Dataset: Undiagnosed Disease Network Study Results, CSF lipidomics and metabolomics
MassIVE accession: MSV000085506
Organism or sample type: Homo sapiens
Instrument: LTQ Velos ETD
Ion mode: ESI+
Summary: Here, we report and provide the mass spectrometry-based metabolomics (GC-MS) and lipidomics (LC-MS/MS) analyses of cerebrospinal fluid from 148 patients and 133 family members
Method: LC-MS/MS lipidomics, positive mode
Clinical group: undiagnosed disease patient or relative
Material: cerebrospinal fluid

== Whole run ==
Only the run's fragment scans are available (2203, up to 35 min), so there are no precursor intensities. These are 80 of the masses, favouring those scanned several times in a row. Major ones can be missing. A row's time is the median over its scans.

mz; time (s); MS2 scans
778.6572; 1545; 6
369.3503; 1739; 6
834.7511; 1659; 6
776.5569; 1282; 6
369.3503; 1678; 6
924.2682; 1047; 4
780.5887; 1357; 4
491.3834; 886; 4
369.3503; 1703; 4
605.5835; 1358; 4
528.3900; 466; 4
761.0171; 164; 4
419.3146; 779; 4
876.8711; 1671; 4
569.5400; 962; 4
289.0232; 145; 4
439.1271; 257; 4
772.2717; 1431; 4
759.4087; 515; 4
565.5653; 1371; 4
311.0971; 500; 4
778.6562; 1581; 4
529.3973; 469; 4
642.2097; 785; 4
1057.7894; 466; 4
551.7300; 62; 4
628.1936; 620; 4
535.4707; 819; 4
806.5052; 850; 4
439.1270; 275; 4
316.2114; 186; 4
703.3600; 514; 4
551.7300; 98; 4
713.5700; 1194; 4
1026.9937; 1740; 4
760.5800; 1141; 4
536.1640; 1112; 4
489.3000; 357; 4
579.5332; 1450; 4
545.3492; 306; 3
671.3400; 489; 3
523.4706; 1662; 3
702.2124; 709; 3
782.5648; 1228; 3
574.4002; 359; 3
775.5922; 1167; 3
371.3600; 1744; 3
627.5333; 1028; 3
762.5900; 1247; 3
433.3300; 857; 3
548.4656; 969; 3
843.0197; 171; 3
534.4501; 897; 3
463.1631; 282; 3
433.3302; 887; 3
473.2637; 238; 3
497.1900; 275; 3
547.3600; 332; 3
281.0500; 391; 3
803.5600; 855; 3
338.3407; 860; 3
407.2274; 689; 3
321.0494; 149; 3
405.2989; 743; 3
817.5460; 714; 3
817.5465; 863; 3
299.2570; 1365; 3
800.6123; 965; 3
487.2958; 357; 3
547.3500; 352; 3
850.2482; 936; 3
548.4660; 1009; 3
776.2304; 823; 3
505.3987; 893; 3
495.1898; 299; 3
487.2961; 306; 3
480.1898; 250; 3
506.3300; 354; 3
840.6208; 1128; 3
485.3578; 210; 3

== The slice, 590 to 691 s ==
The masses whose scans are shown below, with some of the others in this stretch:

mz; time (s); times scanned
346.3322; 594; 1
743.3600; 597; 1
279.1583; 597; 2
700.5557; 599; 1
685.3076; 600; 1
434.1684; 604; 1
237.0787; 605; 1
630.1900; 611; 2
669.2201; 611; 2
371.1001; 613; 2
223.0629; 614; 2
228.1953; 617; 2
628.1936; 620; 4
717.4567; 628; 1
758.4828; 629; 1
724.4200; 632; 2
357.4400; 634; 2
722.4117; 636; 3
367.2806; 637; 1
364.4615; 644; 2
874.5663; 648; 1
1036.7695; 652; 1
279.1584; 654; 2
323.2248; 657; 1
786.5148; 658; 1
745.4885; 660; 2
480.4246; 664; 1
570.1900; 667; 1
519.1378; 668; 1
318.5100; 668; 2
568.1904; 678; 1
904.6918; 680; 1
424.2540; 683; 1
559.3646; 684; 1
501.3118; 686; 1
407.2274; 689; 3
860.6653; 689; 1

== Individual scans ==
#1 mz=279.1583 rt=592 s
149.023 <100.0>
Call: Ion C16H23O4+, likely [M+H]+ of C16H22O4; structure open. Likely class: Benzene and substituted derivatives.
Fragment ions: m/z 149.023 C8H5O3+

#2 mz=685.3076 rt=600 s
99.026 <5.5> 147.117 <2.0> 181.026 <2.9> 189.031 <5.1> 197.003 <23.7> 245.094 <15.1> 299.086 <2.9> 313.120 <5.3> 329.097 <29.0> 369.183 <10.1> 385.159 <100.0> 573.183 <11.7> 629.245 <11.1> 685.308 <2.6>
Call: Losses from the precursor: C4H8 to 629.245. Formula candidates: C37H46N2NaO9+, score 0.11. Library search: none.

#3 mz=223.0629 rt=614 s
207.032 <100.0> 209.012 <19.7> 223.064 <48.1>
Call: Tentative composition C11H12ClN2O+. A better scan would help confirm this.
Fragment ions: m/z 207.032 C10H8ClN2O+ (loss of CH4); m/z 223.064 C11H12ClN2O+ precursor

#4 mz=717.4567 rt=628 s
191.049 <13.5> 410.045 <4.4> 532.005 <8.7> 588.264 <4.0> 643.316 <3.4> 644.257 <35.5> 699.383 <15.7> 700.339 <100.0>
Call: Tentative composition C42H61N4O6+. A better scan would help confirm this. Some main peaks are unassigned, so the spectrum may be mixed.

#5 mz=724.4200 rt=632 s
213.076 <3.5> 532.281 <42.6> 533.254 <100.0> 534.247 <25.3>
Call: Formula candidates: C45H58NO7+, score 0.16. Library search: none.

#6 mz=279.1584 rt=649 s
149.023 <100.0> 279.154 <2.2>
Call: [M+H]+ of C16H22O4; a weak lead is Dibutyl phthalate, CCCCOC(=O)c1ccccc1C(=O)OCCCC or something close to it.
Fragment ions: m/z 149.023 C8H5O3+

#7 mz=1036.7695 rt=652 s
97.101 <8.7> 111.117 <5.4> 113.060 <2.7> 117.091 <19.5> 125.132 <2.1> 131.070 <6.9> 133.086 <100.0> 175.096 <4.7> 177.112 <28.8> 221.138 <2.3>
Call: Ion C52H110NO18+, likely [M+NH4]+ of C52H106O18; structure open.
Fragment ions: m/z 97.101 C7H13+; m/z 111.117 C8H15+; m/z 117.091 C6H13O2+; m/z 131.070 C6H11O3+; m/z 133.086 C6H13O3+; m/z 175.096 C8H15O4+; m/z 177.112 C8H17O4+
Chance of each structure for C52H106O18 [M+NH4]+: CCCCCCCCCCCCCCCCCCOCCOCCOCCOCCOCCOCCOCCOCCOCCOCCOCCOCCOCCOCCOCCOCCOCCO (0.48); none of these (0.52)

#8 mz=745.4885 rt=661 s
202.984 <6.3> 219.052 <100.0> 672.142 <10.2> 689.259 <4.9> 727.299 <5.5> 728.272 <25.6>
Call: Ion C44H65N4O6+, likely [M+NH4]+ of C44H61N3O6; structure open. Another ion of the same compound would help confirm this.
Fragment ions: m/z 219.052 C11H9NO4+•

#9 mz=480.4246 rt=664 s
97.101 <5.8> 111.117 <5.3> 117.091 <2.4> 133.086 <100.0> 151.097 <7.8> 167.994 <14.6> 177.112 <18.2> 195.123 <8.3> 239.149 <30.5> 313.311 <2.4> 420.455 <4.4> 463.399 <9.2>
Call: [M+NH4]+ of C26H54O6; a weak lead is 2-[2-[2-[2-(2-hexadecoxyethoxy)ethoxy]ethoxy]ethoxy]ethanol, CCCCCCCCCCCCCCCCOCCOCCOCCOCCOCCO or something close to it. Likely class: Organooxygen compounds.
Fragment ions: m/z 97.101 C7H13+; m/z 111.117 C8H15+; m/z 151.097 C6H15O4+; m/z 195.123 C8H19O5+; m/z 239.149 C10H23O6+; m/z 463.399 C26H55O6+ (loss of NH3)

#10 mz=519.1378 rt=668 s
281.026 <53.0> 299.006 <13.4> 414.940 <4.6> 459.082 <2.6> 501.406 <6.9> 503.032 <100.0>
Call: Reads as siloxane background ion. A better scan would help confirm this.

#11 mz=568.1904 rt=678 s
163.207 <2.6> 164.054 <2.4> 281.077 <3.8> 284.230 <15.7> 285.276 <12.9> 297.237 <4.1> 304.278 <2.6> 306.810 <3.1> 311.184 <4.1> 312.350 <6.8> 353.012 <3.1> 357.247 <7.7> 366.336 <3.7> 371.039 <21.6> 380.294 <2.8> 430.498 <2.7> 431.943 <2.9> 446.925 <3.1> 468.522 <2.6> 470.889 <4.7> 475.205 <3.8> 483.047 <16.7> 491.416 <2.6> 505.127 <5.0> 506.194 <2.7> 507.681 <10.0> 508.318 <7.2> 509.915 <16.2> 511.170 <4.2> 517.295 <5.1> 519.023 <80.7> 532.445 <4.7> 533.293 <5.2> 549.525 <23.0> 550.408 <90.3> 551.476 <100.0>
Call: Reads as siloxane background ion. A better scan would help confirm this.

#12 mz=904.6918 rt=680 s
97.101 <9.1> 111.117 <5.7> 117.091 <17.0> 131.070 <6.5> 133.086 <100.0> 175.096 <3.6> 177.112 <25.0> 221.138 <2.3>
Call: [M+NH4]+ of C46H94O15; a weak lead is CCCCCCCCCCCCCCCCCCOCCOCCOCCOCCOCCOCCOCCOCCOCCOCCOCCOCCOCCOCCO or something close to it.
Fragment ions: m/z 97.101 C7H13+; m/z 111.117 C8H15+; m/z 117.091 C6H13O2+; m/z 131.070 C6H11O3+; m/z 133.086 C6H13O3+; m/z 177.112 C8H17O4+

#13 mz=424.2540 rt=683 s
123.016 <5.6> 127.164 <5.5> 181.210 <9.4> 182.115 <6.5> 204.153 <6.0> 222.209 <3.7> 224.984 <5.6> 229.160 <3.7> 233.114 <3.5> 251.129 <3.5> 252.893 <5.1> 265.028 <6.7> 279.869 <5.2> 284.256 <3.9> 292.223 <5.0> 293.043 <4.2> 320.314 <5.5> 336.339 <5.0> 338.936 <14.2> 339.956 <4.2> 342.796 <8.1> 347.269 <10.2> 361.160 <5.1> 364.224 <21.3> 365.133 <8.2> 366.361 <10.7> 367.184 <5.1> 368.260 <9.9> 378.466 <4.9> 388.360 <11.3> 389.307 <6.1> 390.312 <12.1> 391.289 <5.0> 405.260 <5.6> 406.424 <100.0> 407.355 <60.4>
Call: Tentative composition C20H42NO4S2+. Another ion of the same compound would help confirm this. Some main peaks are unassigned, so the spectrum may be mixed.

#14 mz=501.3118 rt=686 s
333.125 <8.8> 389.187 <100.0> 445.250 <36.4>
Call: Ion C30H46O4P+, likely [M+H]+ of C30H45O4P; structure open.
Fragment ions: m/z 333.125 C18H22O4P+; m/z 389.187 C22H30O4P+; m/z 445.250 C26H38O4P+ (loss of C4H8)
Chance of each structure for C30H45O4P [M+H]+: CC1c2cc(C(C)(C)C)cc(C(C)(C)C)c2OP(=O)(O)Oc2c1cc(C(C)(C)C)cc2C(C)(C)C (0.22); Cc1c(C(C)(C)C)cc(C(C)(C)C)c2c1-c1c(C)c(C(C)(C)C)cc(C(C)(C)C)c1OP(=O)(O)O2 (0.06); CC(C)(C)c1cc2c(c(C(C)(C)C)c1)OP(=O)(O)Oc1c(cc(C(C)(C)C)cc1C(C)(C)C)CC2 (0.04); none of these (0.68)

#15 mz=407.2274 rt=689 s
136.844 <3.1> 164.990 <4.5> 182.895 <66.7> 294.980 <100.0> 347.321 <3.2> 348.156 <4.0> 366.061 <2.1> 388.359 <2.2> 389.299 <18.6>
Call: Composition C20H39O4S2+; not identified further. A better scan would help confirm this. Some main peaks are unassigned, so the spectrum may be mixed.

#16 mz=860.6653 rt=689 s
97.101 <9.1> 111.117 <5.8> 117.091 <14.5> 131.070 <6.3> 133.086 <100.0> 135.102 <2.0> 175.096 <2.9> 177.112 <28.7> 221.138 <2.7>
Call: [M+NH4]+ of C44H90O14; a weak lead is CCCCCCCCCCCCCCCCCCOCCOCCOCCOCCOCCOCCOCCOCCOCCOCCOCCOCCOCCO or something close to it. Likely class: Organooxygen compounds.
Fragment ions: m/z 97.101 C7H13+; m/z 111.117 C8H15+; m/z 117.091 C6H13O2+; m/z 131.070 C6H11O3+; m/z 133.086 C6H13O3+; m/z 177.112 C8H17O4+

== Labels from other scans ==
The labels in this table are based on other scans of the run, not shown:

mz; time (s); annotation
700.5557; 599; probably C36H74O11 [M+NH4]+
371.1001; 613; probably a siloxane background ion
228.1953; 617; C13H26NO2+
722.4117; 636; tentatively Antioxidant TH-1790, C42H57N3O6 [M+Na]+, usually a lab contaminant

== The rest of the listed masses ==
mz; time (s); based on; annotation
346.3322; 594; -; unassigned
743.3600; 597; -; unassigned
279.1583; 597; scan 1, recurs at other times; probably C16H22O4 [M+H]+ (perhaps background, or a peak's tail)
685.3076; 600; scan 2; unassigned
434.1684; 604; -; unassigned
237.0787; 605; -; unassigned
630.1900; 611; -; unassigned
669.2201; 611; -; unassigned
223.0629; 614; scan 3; tentatively C11H12ClN2O+
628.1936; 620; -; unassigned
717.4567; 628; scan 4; tentatively C42H61N4O6+ (the spectrum may be mixed)
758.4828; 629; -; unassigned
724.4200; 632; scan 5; unassigned
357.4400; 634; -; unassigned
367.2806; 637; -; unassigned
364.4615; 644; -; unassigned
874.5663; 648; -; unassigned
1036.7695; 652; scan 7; probably C52H106O18 [M+NH4]+
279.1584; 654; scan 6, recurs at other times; tentatively Dibutyl phthalate or an isomer, C16H22O4 [M+H]+, usually a lab contaminant (perhaps background, or a peak's tail)
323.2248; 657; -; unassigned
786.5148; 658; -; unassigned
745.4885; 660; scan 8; probably C44H61N3O6 [M+NH4]+
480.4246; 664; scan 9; tentatively 2-[2-[2-[2-(2-hexadecoxyethoxy)ethoxy]ethoxy]ethoxy]ethanol or an isomer, C26H54O6 [M+NH4]+, usually a lab contaminant
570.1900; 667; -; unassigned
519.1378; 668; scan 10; probably a siloxane background ion
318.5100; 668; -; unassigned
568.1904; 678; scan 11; probably a siloxane background ion
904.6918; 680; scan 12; tentatively CCCCCCCCCCCCCCCCCCOCCOCCOCCOCCOCCOCCOCCOCCOCCOCCOCCOCCOCCOCCO or an isomer, C46H94O15 [M+NH4]+, usually a lab contaminant
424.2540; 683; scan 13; tentatively C20H42NO4S2+ (the spectrum may be mixed)
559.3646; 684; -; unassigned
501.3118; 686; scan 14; probably C30H45O4P [M+H]+
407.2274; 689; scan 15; probably C20H39O4S2+ (the spectrum may be mixed)
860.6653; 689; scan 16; tentatively CCCCCCCCCCCCCCCCCCOCCOCCOCCOCCOCCOCCOCCOCCOCCOCCOCCOCCOCCO or an isomer, C44H90O14 [M+NH4]+, usually a lab contaminant